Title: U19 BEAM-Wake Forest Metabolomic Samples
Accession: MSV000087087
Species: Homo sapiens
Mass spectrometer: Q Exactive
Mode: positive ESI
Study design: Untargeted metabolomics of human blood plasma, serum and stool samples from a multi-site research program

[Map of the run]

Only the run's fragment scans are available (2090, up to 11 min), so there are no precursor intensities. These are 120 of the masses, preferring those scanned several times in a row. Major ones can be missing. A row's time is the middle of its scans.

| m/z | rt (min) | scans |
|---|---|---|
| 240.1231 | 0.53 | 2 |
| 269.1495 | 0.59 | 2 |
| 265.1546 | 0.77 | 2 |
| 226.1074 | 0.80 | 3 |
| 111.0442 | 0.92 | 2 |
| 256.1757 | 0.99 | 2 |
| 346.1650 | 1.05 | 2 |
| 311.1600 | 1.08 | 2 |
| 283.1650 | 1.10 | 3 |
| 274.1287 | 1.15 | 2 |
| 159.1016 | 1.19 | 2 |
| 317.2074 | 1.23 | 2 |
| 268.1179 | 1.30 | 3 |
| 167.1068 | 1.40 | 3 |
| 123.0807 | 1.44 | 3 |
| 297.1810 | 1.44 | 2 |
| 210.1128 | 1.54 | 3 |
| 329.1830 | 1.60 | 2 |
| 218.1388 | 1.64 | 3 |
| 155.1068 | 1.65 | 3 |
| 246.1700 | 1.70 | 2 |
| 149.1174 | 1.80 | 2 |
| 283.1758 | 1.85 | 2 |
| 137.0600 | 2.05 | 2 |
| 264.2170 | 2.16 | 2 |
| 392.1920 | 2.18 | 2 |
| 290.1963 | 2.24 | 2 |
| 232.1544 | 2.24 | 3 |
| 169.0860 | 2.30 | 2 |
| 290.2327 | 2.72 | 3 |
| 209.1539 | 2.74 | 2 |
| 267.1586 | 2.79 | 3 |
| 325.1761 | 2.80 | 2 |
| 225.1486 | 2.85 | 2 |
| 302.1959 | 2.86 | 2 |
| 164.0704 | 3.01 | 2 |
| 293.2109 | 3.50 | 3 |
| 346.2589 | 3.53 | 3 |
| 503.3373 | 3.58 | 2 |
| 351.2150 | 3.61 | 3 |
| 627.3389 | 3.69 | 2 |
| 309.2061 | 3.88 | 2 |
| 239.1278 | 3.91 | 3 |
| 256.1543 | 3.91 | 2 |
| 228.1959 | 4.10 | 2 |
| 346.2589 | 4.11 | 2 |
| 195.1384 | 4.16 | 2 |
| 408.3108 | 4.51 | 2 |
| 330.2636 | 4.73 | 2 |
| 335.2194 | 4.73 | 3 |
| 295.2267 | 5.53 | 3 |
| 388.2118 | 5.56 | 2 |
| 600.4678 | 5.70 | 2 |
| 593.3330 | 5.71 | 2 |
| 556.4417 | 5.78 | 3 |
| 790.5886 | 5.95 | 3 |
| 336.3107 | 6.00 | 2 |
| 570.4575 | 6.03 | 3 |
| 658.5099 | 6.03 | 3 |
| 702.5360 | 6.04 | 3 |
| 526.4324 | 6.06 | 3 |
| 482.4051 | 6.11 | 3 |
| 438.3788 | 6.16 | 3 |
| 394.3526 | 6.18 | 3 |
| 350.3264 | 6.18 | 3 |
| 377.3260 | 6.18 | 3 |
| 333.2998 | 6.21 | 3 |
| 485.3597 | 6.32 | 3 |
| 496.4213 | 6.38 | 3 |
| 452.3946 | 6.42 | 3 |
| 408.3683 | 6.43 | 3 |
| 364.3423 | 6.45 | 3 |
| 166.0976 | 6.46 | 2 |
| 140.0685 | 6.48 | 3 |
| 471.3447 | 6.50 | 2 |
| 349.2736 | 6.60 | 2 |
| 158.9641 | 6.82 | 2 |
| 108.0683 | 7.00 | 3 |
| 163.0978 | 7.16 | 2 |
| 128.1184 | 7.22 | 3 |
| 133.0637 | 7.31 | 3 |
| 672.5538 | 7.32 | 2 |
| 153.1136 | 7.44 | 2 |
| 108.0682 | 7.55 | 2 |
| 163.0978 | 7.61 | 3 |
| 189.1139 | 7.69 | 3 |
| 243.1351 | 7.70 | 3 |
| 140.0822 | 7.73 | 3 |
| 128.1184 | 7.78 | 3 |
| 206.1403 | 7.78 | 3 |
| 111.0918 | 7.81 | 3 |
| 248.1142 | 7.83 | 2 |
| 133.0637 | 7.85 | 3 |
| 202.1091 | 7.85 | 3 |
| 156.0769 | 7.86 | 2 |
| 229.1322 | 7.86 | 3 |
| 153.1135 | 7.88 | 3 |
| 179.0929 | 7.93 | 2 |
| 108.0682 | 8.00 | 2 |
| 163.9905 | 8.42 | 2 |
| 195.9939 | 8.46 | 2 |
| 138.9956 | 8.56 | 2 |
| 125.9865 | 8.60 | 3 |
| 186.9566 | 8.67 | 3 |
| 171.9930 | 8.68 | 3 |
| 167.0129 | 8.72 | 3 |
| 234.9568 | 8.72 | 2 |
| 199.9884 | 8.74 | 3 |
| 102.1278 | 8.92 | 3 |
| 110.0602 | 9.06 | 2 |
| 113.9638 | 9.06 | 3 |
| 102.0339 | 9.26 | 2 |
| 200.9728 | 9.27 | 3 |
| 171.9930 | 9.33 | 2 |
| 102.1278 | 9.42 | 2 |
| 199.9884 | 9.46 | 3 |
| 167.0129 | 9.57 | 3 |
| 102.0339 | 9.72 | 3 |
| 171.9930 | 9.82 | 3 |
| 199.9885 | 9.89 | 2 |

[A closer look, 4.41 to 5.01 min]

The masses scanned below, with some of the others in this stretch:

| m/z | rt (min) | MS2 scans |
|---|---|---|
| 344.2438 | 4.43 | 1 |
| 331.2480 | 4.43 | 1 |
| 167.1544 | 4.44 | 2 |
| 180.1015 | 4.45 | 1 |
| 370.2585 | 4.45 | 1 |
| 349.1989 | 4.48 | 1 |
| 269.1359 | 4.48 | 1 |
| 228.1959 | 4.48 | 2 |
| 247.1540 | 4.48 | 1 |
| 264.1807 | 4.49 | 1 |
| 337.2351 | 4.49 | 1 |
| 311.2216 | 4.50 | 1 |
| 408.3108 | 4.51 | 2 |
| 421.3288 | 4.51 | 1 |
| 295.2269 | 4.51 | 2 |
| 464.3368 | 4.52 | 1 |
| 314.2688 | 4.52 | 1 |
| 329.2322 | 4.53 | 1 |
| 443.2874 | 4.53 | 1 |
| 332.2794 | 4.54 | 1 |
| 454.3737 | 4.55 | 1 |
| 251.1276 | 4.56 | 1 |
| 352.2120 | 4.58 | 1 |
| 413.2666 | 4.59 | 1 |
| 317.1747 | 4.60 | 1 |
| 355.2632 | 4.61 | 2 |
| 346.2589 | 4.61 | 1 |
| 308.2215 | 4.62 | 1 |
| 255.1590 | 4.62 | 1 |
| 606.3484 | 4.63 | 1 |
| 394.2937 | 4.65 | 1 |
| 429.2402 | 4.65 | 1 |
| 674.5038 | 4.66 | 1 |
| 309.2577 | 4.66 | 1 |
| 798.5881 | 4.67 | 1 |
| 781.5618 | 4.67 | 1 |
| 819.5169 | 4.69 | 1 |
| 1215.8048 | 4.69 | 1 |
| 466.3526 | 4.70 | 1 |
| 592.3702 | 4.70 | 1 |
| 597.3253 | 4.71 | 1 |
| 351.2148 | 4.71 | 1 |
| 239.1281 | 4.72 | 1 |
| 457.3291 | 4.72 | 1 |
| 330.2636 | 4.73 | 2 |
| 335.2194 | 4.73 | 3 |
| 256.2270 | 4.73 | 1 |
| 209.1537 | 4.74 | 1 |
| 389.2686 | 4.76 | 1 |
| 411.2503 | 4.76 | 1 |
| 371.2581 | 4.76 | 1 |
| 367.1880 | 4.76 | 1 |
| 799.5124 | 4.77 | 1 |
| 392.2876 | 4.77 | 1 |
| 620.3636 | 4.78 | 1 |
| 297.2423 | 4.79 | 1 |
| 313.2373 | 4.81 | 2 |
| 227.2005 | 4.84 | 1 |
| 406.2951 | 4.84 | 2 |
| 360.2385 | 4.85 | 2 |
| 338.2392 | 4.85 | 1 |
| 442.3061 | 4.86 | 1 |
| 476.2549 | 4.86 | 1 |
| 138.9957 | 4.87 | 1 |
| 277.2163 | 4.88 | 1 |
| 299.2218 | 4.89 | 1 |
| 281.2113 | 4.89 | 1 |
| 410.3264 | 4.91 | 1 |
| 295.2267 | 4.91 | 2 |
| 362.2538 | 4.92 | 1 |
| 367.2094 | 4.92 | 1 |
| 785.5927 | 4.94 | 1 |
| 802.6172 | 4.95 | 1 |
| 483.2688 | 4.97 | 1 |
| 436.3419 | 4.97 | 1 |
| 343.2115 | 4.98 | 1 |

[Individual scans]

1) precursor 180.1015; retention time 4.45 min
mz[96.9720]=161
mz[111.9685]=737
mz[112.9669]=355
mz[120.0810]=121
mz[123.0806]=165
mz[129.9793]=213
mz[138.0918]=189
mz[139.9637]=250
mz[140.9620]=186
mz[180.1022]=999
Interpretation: Ion C10H14NO2+, likely [M+H]+ of C10H13NO2; structure open. Much of the strong signal is not assigned to this ion.

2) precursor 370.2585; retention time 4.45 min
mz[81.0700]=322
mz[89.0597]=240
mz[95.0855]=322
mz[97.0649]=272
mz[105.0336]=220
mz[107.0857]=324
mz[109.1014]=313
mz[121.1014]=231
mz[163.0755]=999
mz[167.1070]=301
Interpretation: Ion C20H36NO5+, likely [M+NH4]+ of C20H32O5; structure open.
Peak assignments:
  167.1070: C10H15O2+
  163.0755: C10H11O2+
  121.1014: C9H13+
  109.1014: C8H13+
  107.0857: C8H11+
  105.0336: C7H5O+
  97.0649: C6H9O+
  95.0855: C7H11+
  81.0700: C6H9+

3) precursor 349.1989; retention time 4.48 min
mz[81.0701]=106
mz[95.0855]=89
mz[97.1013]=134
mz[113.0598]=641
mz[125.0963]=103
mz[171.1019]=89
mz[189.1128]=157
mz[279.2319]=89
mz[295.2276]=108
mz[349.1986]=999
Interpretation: Ion C18H30NaO5+, likely [M+Na]+ of C18H30O5; structure open. Class: Fatty Acyls.
Peak assignments:
  349.1986: precursor
  189.1128: C9H17O4+ loss of C9H13NaO
  171.1019: C9H15O3+ loss of C9H15NaO2
  125.0963: C8H13O+
  113.0598: C6H9O2+
  97.1013: C7H13+
  95.0855: C7H11+
  81.0701: C6H9+

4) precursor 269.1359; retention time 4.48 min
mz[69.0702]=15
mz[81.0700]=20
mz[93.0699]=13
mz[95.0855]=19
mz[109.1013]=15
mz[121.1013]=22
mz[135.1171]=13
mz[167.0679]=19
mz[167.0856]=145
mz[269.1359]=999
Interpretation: Tentative composition C12H22NaO5+.

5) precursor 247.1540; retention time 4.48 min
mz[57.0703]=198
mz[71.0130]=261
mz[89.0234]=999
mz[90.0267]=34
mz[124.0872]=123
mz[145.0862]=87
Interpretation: Tentatively dibutyl (s)-malate, CCCCOC(=O)CC(O)C(=O)OCCCC (C12H22O5, [M+H]+). Class: Hydroxy acids and derivatives.
Peak assignments:
  145.0862: C7H13O3+ loss of C5H10O2
  89.0234: C3H5O3+ loss of C9H18O2
  71.0130: C3H3O2+ loss of C9H20O3
  57.0703: C4H9+ loss of C8H14O5
Possible structures for C12H22O5 [M+H]+ (probability):
  dibutyl (s)-malate, CCCCOC(=O)CC(O)C(=O)OCCCC, p=67%
  other, p=33%

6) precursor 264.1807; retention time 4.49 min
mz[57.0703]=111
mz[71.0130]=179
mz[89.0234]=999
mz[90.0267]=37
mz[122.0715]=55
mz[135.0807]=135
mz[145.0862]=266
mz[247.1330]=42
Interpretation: Appears at about the same time as scan 5, and the two masses fit one molecule, C12H22O5, as [M+H]+ there and [M+NH4]+ here. Likely dibutyl (s)-malate, CCCCOC(=O)CC(O)C(=O)OCCCC (C12H22O5, [M+NH4]+).
Peak assignments:
  145.0862: C7H13O3+ loss of C5H13NO2
  135.0807: C9H11O+
  89.0234: C3H5O3+ loss of C9H21NO2
  71.0130: C3H3O2+
  57.0703: C4H9+ (*CCCC)
Possible structures for C12H22O5 [M+NH4]+ (probability):
  dibutyl (s)-malate, CCCCOC(=O)CC(O)C(=O)OCCCC, p=71%
  other, p=29%

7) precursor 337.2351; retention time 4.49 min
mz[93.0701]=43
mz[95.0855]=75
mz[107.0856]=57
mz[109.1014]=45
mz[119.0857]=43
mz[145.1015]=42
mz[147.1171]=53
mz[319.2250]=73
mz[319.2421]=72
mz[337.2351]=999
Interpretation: Ion C18H34NaO4+, likely [M+Na]+ of C18H34O4; structure open. This ion alone may not settle the call.
Peak assignments:
  337.2351: precursor
  319.2250: C18H32NaO3+ loss of H2O
  147.1171: C11H15+
  145.1015: C11H13+
  119.0857: C9H11+
  109.1014: C8H13+
  107.0856: C8H11+
  95.0855: C7H11+
  93.0701: C7H9+

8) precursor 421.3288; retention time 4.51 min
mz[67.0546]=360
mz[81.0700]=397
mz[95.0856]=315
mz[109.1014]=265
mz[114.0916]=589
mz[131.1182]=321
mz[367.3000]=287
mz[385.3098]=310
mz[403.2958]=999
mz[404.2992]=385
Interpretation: Tentative formulas, best first: C22H41N6O2+ 0.64. The first would be C22H40N6O2 as [M+H]+. Under C22H41N6O2+: fragments: 131.1182 C6H15N2O+, 114.0916 C6H12NO+, 109.1014 C8H13+, 95.0856 C7H11+, 81.0700 C6H9+, 67.0546 C5H7+.

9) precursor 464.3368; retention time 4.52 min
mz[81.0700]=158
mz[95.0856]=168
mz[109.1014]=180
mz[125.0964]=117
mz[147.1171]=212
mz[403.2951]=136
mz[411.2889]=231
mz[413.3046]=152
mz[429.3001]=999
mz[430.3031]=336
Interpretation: Ion C27H46NO5+, likely [M+NH4]+ of C27H42O5; structure open. Class: Steroids and steroid derivatives.
Peak assignments:
  429.3001: C27H41O4+ loss of H2O + NH3
  411.2889: C27H39O3+ loss of 2 H2O + NH3
  147.1171: C11H15+
  125.0964: C8H13O+
  109.1014: C8H13+
  95.0856: C7H11+
  81.0700: C6H9+

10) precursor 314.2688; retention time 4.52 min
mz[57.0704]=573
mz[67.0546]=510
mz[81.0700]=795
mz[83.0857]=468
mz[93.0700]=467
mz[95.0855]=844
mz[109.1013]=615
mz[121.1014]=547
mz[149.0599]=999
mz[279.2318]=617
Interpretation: Ion C18H36NO3+, likely [M+NH4]+ of C18H32O3; structure open.
Peak assignments:
  279.2318: C18H31O2+ loss of H2O + NH3
  121.1014: C9H13+
  109.1013: C8H13+
  95.0855: C7H11+
  93.0700: C7H9+
  83.0857: C6H11+
  81.0700: C6H9+
  67.0546: C5H7+
  57.0704: C4H9+

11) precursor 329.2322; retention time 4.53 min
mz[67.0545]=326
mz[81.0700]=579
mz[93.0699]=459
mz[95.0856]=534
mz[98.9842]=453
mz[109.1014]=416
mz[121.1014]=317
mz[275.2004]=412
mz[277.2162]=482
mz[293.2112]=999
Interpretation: The ion is C18H33O5+.
Peak assignments:
  293.2112: C18H29O3+ loss of 2 H2O
  275.2004: C18H27O2+ loss of 3 H2O
  121.1014: C9H13+
  109.1014: C8H13+
  95.0856: C7H11+
  93.0699: C7H9+
  81.0700: C6H9+
  67.0545: C5H7+

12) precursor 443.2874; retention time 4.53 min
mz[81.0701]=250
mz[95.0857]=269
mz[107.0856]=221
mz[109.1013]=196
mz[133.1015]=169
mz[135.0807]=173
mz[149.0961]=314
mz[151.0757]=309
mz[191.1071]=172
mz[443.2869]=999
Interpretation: Ion C24H40N2NaO4+, likely [M+Na]+ of C24H40N2O4; structure open. This ion alone may not settle the call.
Peak assignments:
  443.2869: precursor
  191.1071: C12H15O2+
  151.0757: C9H11O2+
  149.0961: C10H13O+
  135.0807: C9H11O+
  133.1015: C10H13+
  109.1013: C8H13+
  107.0856: C8H11+
  95.0857: C7H11+
  81.0701: C6H9+

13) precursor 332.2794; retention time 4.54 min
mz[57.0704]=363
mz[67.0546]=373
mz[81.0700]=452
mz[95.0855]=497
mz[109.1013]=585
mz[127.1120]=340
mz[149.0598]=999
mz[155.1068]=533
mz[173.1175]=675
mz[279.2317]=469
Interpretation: Appears at about the same time as scan 7, and the two masses fit one molecule, C18H34O4, as [M+Na]+ there and [M+NH4]+ here. That would make the ion C18H38NO4+.
Peak assignments:
  279.2317: C18H31O2+ loss of 2 H2O + NH3
  173.1175: C9H17O3+ loss of C9H21NO
  155.1068: C9H15O2+
  127.1120: C8H15O+
  109.1013: C8H13+
  95.0855: C7H11+
  81.0700: C6H9+
  67.0546: C5H7+
  57.0704: C4H9+

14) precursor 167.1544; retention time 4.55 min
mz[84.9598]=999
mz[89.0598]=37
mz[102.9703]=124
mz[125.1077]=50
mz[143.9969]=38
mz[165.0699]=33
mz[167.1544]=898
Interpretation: Tentative composition C10H19N2+. This spectrum alone may not be enough to confirm it. Much of the strong signal is not assigned to this ion.

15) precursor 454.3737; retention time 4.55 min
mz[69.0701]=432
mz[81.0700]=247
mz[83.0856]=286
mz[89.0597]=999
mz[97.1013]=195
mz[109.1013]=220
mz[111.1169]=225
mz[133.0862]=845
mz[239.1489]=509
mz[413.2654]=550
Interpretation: Ion C23H52NO7+, likely [M+NH4]+ of C23H48O7; structure open. This scan alone may not settle the call.
Peak assignments:
  239.1489: C10H23O6+
  133.0862: C6H13O3+
  111.1169: C8H15+
  109.1013: C8H13+
  97.1013: C7H13+
  89.0597: C4H9O2+
  83.0856: C6H11+
  81.0700: C6H9+
  69.0701: C5H9+

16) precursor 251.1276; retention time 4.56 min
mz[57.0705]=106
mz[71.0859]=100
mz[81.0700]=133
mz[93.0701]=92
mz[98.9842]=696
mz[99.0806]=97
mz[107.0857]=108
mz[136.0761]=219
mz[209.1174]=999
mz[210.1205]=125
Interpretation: Ion C14H19O4+, likely [M+H]+ of C14H18O4; structure open.
Peak assignments:
  209.1174: C12H17O3+ loss of C2H2O
  107.0857: C8H11+ loss of C6H8O4
  99.0806: C6H11O+ loss of C8H8O3
  93.0701: C7H9+ loss of C7H10O4
  81.0700: C6H9+ loss of C8H10O4
  71.0859: C5H11+ loss of C9H8O4
  57.0705: C4H9+ loss of C10H10O4

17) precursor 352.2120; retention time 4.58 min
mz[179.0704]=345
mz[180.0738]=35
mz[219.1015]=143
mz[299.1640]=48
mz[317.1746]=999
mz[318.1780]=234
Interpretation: Ion C19H30NO5+, likely [M+NH4]+ of C19H26O5; structure open.
Peak assignments:
  317.1746: C19H25O4+ loss of H2O + NH3
  299.1640: C19H23O3+ loss of 2 H2O + NH3
  219.1015: C13H15O3+ loss of C6H15NO2
  179.0704: C10H11O3+ loss of C9H19NO2

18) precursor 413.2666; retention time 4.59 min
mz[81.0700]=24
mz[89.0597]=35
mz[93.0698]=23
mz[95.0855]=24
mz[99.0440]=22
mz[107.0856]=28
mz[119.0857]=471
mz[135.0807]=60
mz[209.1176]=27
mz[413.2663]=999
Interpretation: Tentative composition C24H38NaO4+.
Peak assignments:
  413.2663: precursor
  209.1176: C12H17O3+
  135.0807: C9H11O+
  119.0857: C9H11+
  107.0856: C8H11+
  99.0440: C5H7O2+
  95.0855: C7H11+
  93.0698: C7H9+
  81.0700: C6H9+

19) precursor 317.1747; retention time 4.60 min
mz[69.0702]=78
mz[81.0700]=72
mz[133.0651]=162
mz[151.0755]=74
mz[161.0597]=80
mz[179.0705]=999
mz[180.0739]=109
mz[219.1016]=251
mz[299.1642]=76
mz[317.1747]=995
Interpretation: Appears at about the same time as scan 17, and together they fit one molecule, C19H26O5, as [M+NH4]+ there and [M+H-H2O]+ here. So this ion is probably C19H25O4+.
Peak assignments:
  317.1747: precursor
  299.1642: C19H23O3+ loss of H2O
  219.1016: C13H15O3+ loss of C6H10O
  179.0705: C10H11O3+ loss of C9H14O
  161.0597: C10H9O2+ loss of C9H16O2
  151.0755: C9H11O2+ loss of C10H14O2
  133.0651: C9H9O+ loss of C10H16O3
  81.0700: C6H9+
  69.0702: C5H9+

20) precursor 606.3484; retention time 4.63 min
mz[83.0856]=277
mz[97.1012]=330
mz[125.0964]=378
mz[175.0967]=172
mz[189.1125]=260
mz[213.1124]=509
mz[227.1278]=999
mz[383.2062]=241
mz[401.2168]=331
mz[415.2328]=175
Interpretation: Tentative composition C29H52NO12+.
Peak assignments:
  415.2328: C21H35O8+ loss of C8H17NO4
  401.2168: C20H33O8+
  383.2062: C20H31O7+
  227.1278: C12H19O4+
  213.1124: C11H17O4+
  189.1125: C9H17O4+
  175.0967: C8H15O4+
  125.0964: C8H13O+
  97.1012: C7H13+
  83.0856: C6H11+

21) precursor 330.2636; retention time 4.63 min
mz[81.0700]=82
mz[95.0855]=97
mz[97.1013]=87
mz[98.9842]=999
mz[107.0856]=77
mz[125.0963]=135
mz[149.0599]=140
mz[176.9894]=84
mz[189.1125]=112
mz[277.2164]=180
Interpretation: Ion C18H36NO4+, likely [M+NH4]+ of C18H32O4; structure open. Much of the strong signal is not assigned to this ion.

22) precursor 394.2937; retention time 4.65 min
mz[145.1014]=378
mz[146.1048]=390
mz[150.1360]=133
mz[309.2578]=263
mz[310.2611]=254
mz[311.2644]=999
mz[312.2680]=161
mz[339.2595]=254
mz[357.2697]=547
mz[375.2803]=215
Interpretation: Fragments with one fitting formula: 145.1014 C11H13+.

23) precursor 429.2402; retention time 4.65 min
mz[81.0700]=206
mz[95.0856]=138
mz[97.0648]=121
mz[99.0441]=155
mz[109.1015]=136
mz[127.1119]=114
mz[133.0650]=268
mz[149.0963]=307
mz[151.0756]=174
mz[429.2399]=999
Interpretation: Tentative composition C24H38KO4+. This scan alone may not settle the call.
Peak assignments:
  429.2399: precursor
  151.0756: C9H11O2+
  149.0963: C10H13O+
  133.0650: C9H9O+
  127.1119: C8H15O+
  109.1015: C8H13+
  99.0441: C5H7O2+
  97.0648: C6H9O+
  95.0856: C7H11+
  81.0700: C6H9+

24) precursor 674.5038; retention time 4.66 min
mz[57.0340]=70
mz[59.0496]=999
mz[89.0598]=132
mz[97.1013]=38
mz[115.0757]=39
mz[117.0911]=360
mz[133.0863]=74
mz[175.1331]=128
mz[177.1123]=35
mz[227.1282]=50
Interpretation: Likely PPG (11), CC(O)COC(C)COC(C)COC(C)COC(C)COC(C)COC(C)COC(C)COC(C)COC(C)COC(C)CO (C33H68O12, [M+NH4]+). Class: Organooxygen compounds.
Peak assignments:
  227.1282: C12H19O4+
  175.1331: C9H19O3+
  133.0863: C6H13O3+
  117.0911: C6H13O2+
  89.0598: C4H9O2+ (*COC(C)CO)
  59.0496: C3H7O+
  57.0340: C3H5O+
Possible structures for C33H68O12 [M+NH4]+ (probability):
  PPG (11), CC(O)COC(C)COC(C)COC(C)COC(C)COC(C)COC(C)COC(C)COC(C)COC(C)COC(C)CO, p=90%
  other, p=10%

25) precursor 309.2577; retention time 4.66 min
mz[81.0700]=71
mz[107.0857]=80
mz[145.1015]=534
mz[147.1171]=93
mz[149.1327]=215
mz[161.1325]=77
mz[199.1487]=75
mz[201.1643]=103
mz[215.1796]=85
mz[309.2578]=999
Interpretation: Tentative composition C23H33+.
Peak assignments:
  309.2578: precursor
  215.1796: C16H23+ loss of C7H10
  201.1643: C15H21+ loss of C8H12
  199.1487: C15H19+ loss of C8H14
  161.1325: C12H17+ loss of C11H16
  149.1327: C11H17+ loss of C12H16
  147.1171: C11H15+ loss of C12H18
  145.1015: C11H13+ loss of C12H20
  107.0857: C8H11+
  81.0700: C6H9+

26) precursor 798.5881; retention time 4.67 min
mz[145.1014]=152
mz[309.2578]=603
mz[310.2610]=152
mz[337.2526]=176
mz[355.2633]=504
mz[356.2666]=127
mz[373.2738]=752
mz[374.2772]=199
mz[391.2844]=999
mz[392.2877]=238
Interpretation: Likely 12-Ketolithocholic acid, CC(CCC(=O)O)C1CCC2C3CCC4CC(O)CCC4(C)C3CC(=O)C12C or a close isomer (C24H38O4, [2M+NH4]+). Class: Steroids and steroid derivatives. This ion alone may not settle the call.
Peak assignments:
  391.2844: C24H39O4+
  373.2738: C24H37O3+
  355.2633: C24H35O2+
  337.2526: C24H33O+
  309.2578: C23H33+
  145.1014: C11H13+

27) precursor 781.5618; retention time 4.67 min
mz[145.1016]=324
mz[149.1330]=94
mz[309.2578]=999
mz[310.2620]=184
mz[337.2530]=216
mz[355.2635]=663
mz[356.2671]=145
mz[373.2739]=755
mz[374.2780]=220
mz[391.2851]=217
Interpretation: Elutes with scan 26, and the two masses fit one molecule, C24H38O4, as [2M+NH4]+ there and [2M+H]+ here. The ion is then C48H77O8+.
Peak assignments:
  391.2851: C24H39O4+
  373.2739: C24H37O3+
  355.2635: C24H35O2+
  337.2530: C24H33O+
  309.2578: C23H33+
  149.1330: C11H17+
  145.1016: C11H13+

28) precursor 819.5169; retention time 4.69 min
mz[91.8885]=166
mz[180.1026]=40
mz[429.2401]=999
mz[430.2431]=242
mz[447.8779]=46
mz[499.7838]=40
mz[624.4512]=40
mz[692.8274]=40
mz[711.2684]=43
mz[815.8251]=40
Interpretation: Comes out with scan 26, and the two masses fit one molecule, C24H38O4, as [2M+NH4]+ there and [2M+K]+ here. The ion is then C48H76KO8+.
Peak assignments:
  429.2401: C24H38KO4+

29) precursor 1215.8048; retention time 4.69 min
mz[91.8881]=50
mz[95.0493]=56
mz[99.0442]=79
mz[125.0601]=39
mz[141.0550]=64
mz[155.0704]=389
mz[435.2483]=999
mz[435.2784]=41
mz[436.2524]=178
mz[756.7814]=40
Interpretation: Fragments with one fitting formula: 155.0704 C8H11O3+, 141.0550 C7H9O3+, 99.0442 C5H7O2+, 95.0493 C6H7O+.

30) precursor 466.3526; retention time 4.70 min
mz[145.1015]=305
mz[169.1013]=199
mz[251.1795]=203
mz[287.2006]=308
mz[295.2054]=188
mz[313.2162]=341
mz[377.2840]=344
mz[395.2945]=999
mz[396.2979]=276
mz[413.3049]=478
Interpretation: Ion C27H48NO5+, likely [M+NH4]+ of C27H44O5; structure open. Class: Steroids and steroid derivatives.
Peak assignments:
  413.3049: C27H41O3+ loss of 2 H2O + NH3
  395.2945: C27H39O2+
  377.2840: C27H37O+
  251.1795: C19H23+
  169.1013: C13H13+
  145.1015: C11H13+
Possible structures for C27H44O5 [M+NH4]+ (probability):
  3alpha,12alpha-Dihydroxy-7-oxo-5beta-cholestan-26-oic acid, CC(CCCC(C)C1CCC2C3C(=O)CC4CC(O)CCC4(C)C3CC(O)C12C)C(=O)O, p=15%
  CC1(C)CCC(C(C)(O)C2CCC3(O)C4=CCC5CC(O)C(O)CC5(C)C4CCC23C)O1, p=4%
  other, p=81%

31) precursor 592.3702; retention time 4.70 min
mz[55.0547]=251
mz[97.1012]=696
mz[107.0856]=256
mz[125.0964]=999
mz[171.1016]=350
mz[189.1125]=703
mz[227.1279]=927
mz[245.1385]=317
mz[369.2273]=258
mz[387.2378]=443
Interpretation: The ion is C29H54NO11+.
Peak assignments:
  387.2378: C20H35O7+
  369.2273: C20H33O6+
  245.1385: C12H21O5+
  227.1279: C12H19O4+
  189.1125: C9H17O4+
  171.1016: C9H15O3+
  125.0964: C8H13O+
  107.0856: C8H11+
  97.1012: C7H13+
  55.0547: C4H7+

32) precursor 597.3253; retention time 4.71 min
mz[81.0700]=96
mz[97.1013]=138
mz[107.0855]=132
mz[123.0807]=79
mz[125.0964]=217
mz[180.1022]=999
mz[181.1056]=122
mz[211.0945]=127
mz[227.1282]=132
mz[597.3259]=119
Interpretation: The ion is C29H50NaO11+. This ion alone may not settle the call. Much of the strong signal is not assigned to this ion.

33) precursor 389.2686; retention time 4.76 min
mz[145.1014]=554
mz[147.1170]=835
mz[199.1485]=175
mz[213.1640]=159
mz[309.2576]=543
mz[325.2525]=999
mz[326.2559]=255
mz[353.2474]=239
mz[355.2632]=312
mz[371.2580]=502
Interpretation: The ion is C24H37O4+. Class: Steroids and steroid derivatives.
Peak assignments:
  371.2580: C24H35O3+ loss of H2O
  353.2474: C24H33O2+ loss of 2 H2O
  325.2525: C23H33O+ loss of CH2O2 + H2O
  309.2576: C23H33+ loss of CH4O4
  213.1640: C16H21+ loss of C8H16O4
  199.1485: C15H19+ loss of C9H18O4
  147.1170: C11H15+
  145.1014: C11H13+

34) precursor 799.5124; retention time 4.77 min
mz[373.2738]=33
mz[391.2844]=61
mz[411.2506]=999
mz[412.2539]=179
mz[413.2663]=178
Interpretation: The ion is C48H72NaO8+. Class: Steroids and steroid derivatives.
Peak assignments:
  413.2663: C24H38NaO4+
  411.2506: C24H36NaO4+
  391.2844: C24H39O4+

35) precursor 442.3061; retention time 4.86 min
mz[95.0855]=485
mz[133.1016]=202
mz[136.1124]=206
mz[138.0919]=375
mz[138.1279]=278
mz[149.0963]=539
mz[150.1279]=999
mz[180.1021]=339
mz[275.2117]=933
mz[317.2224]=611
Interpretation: Ion C26H40N3O3+, likely [M+H]+ of C26H39N3O3; structure open.
Peak assignments:
  317.2224: C19H29N2O2+ loss of C7H11NO
  275.2117: C17H27N2O+ loss of C9H13NO2
  180.1021: C10H14NO2+
  150.1279: C10H16N+
  149.0963: C10H13O+
  138.1279: C9H16N+
  138.0919: C8H12NO+
  136.1124: C9H14N+
  133.1016: C10H13+
  95.0855: C7H11+

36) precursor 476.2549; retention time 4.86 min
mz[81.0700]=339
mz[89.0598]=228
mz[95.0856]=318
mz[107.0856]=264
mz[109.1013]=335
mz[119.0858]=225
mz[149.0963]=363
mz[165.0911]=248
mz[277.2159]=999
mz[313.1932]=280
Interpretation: Fragments with one fitting formula: 149.0963 C10H13O+, 119.0858 C9H11+, 109.1013 C8H13+, 107.0856 C8H11+, 95.0856 C7H11+, 89.0598 C4H9O2+, 81.0700 C6H9+. Commonly read as 89.0598 (polyethylene glycol unit), though other structures fit.

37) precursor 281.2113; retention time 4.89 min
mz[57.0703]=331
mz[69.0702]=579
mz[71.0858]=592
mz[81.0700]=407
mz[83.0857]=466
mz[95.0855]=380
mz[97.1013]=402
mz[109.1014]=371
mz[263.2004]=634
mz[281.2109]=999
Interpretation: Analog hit: FA 18:2;O | [M+H-H2O]+ | delta +1.9793 | +O -CH2. (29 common, 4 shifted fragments) That gives C17H29O3+. The link is tentative.
Peak assignments:
  281.2109: precursor
  263.2004: C17H27O2+ loss of H2O
  109.1014: C8H13+ loss of C9H16O3
  97.1013: C7H13+ loss of C10H16O3
  95.0855: C7H11+ loss of C10H18O3
  83.0857: C6H11+ loss of C11H18O3
  81.0700: C6H9+
  71.0858: C5H11+
  69.0702: C5H9+
  57.0703: C4H9+

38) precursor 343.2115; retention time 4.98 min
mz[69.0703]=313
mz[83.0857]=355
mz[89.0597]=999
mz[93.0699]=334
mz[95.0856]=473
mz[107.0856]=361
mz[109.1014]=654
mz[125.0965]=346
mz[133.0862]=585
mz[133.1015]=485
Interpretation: Ion C18H31O6+, likely [M+H]+ of C18H30O6; structure open.
Peak assignments:
  133.1015: C10H13+
  133.0862: C6H13O3+
  125.0965: C8H13O+
  109.1014: C8H13+
  107.0856: C8H11+
  95.0856: C7H11+
  93.0699: C7H9+
  89.0597: C4H9O2+
  83.0857: C6H11+
  69.0703: C5H9+

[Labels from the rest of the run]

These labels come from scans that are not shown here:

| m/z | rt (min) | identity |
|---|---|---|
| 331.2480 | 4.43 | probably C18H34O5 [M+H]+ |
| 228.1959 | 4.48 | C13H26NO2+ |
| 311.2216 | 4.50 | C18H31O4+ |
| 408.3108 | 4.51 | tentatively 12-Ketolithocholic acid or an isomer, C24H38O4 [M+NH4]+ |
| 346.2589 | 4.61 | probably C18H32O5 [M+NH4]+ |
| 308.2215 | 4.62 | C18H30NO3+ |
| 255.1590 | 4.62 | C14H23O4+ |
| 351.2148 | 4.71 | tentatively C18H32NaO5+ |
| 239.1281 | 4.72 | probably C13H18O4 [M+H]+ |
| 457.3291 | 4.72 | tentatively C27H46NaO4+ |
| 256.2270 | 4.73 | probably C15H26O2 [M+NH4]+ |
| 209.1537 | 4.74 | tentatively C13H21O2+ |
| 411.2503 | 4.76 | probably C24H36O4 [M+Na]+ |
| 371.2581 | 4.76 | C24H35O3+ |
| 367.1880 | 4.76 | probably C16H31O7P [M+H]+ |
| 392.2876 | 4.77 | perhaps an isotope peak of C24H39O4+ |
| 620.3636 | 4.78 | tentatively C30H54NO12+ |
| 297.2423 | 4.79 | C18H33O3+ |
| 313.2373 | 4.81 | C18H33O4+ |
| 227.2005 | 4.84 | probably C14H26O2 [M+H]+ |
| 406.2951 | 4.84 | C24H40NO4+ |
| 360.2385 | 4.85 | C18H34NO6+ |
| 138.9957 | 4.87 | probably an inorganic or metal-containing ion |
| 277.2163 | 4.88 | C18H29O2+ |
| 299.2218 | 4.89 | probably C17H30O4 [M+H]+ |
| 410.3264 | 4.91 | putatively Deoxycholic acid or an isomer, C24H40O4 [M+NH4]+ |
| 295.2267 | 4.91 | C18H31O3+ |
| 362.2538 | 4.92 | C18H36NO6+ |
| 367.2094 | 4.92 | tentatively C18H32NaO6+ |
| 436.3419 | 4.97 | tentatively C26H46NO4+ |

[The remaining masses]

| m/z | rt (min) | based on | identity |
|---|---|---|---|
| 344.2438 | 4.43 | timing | probably [M+NH4]+ of the molecule that gives 349.1989 (C18H30O5) |
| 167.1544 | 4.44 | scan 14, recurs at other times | tentatively C10H19N2+ (the spectrum may be mixed) (perhaps background, or a peak's tail) |
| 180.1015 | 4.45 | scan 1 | probably C10H13NO2 [M+H]+ (the spectrum may be mixed) |
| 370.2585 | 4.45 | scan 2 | probably C20H32O5 [M+NH4]+ |
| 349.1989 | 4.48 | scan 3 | probably C18H30O5 [M+Na]+ |
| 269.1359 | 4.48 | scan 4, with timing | probably [M+Na]+ of the molecule that gives 264.1807 (likely dibutyl (s)-malate), usually a lab contaminant |
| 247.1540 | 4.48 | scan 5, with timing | probably [M+H]+ of the molecule that gives 264.1807 (likely dibutyl (s)-malate), usually a lab contaminant |
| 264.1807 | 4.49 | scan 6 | likely dibutyl (s)-malate, C12H22O5 [M+NH4]+, usually a lab contaminant |
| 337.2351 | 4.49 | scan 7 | probably C18H34O4 [M+Na]+ |
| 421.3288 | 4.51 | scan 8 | no label |
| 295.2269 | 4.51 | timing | probably [M+H-2H2O]+ of the molecule that gives 331.2480 (C18H34O5) |
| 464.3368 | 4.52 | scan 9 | probably C27H42O5 [M+NH4]+ |
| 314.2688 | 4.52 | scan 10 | probably C18H32O3 [M+NH4]+ |
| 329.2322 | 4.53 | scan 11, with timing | probably [M+H]+ of the molecule that gives 346.2589 (C18H32O5) |
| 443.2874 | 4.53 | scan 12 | probably C24H40N2O4 [M+Na]+ |
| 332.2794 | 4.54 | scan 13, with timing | probably [M+NH4]+ of the molecule that gives 337.2351 (C18H34O4) |
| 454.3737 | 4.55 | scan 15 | probably C23H48O7 [M+NH4]+ |
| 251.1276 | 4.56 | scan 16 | probably C14H18O4 [M+H]+ |
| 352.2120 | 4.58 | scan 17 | probably C19H26O5 [M+NH4]+ |
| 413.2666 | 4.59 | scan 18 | tentatively C24H38NaO4+ |
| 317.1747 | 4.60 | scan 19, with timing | probably [M+H-H2O]+ of the molecule that gives 352.2120 (C19H26O5) |
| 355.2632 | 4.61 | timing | probably [M+H-2H2O]+ of the molecule that gives 798.5881 (likely 12-Ketolithocholic acid or an isomer) |
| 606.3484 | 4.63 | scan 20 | tentatively C29H52NO12+ |
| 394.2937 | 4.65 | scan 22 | no label |
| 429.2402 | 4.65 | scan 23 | tentatively C24H38KO4+ |
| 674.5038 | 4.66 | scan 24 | likely PPG (11), C33H68O12 [M+NH4]+, usually a lab contaminant |
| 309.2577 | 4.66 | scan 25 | tentatively C23H33+ |
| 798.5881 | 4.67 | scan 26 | likely 12-Ketolithocholic acid or an isomer, C24H38O4 [2M+NH4]+ |
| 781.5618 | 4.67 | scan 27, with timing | probably [2M+H]+ of the molecule that gives 798.5881 (likely 12-Ketolithocholic acid or an isomer) |
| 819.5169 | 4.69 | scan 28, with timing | probably [2M+K]+ of the molecule that gives 798.5881 (likely 12-Ketolithocholic acid or an isomer) |
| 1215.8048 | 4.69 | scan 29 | no label |
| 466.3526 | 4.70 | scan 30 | probably C27H44O5 [M+NH4]+ |
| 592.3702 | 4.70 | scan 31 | C29H54NO11+ |
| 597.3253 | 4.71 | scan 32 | probably C29H50NaO11+ (the spectrum may be mixed) |
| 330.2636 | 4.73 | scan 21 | probably C18H32O4 [M+NH4]+ (the spectrum may be mixed) |
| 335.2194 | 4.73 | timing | probably [M+Na]+ of the molecule that gives 330.2636 (C18H32O4) |
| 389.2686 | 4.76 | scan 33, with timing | probably [M+H]+ of the molecule that gives 411.2503 (C24H36O4) |
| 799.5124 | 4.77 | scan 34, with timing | probably [2M+Na]+ of the molecule that gives 411.2503 (C24H36O4) |
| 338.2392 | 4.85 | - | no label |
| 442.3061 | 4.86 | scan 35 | probably C26H39N3O3 [M+H]+ |
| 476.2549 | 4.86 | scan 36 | no label |
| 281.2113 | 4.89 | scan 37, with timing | probably [M+H-H2O]+ of the molecule that gives 299.2218 (C17H30O4) |
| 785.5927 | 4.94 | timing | probably [2M+H]+ of the molecule that gives 410.3264 (putatively Deoxycholic acid or an isomer) |
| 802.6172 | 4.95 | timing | probably [2M+NH4]+ of the molecule that gives 410.3264 (putatively Deoxycholic acid or an isomer) |
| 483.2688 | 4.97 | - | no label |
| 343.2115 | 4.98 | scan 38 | probably C18H30O6 [M+H]+ |

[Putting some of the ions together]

- At 4.43 min, 2 masses probably come from one molecule, C18H34O5: 331.2480 [M+H]+ and 295.2269 [M+H-2H2O]+.
- At 4.48 min, 2 masses probably come from one molecule, C18H30O5: 349.1989 [M+Na]+ and 344.2438 [M+NH4]+.
- At 4.49 min, 3 masses probably come from one molecule, likely dibutyl (s)-malate (C12H22O5), usually a lab contaminant: 264.1807 [M+NH4]+, 247.1540 [M+H]+ and 269.1359 [M+Na]+.
- At 4.49 min, 2 masses probably come from one molecule, C18H34O4: 337.2351 [M+Na]+ and 332.2794 [M+NH4]+.
- At 4.58 min, 2 masses probably come from one molecule, C19H26O5: 352.2120 [M+NH4]+ and 317.1747 [M+H-H2O]+.
- At 4.61 min, 2 masses probably come from one molecule, C18H32O5: 346.2589 [M+NH4]+ and 329.2322 [M+H]+.
- At 4.67 min, 4 masses probably come from one molecule, likely 12-Ketolithocholic acid or an isomer (C24H38O4): 798.5881 [2M+NH4]+, 355.2632 [M+H-2H2O]+, 781.5618 [2M+H]+ and 819.5169 [2M+K]+.
- At 4.73 min, 2 masses probably come from one molecule, C18H32O4: 330.2636 [M+NH4]+ and 335.2194 [M+Na]+.
- At 4.76 min, 3 masses probably come from one molecule, C24H36O4: 411.2503 [M+Na]+, 389.2686 [M+H]+ and 799.5124 [2M+Na]+.
- At 4.89 min, 2 masses probably come from one molecule, C17H30O4: 299.2218 [M+H]+ and 281.2113 [M+H-H2O]+.
- At 4.91 min, 3 masses probably come from one molecule, putatively Deoxycholic acid or an isomer (C24H40O4): 410.3264 [M+NH4]+, 785.5927 [2M+H]+ and 802.6172 [2M+NH4]+.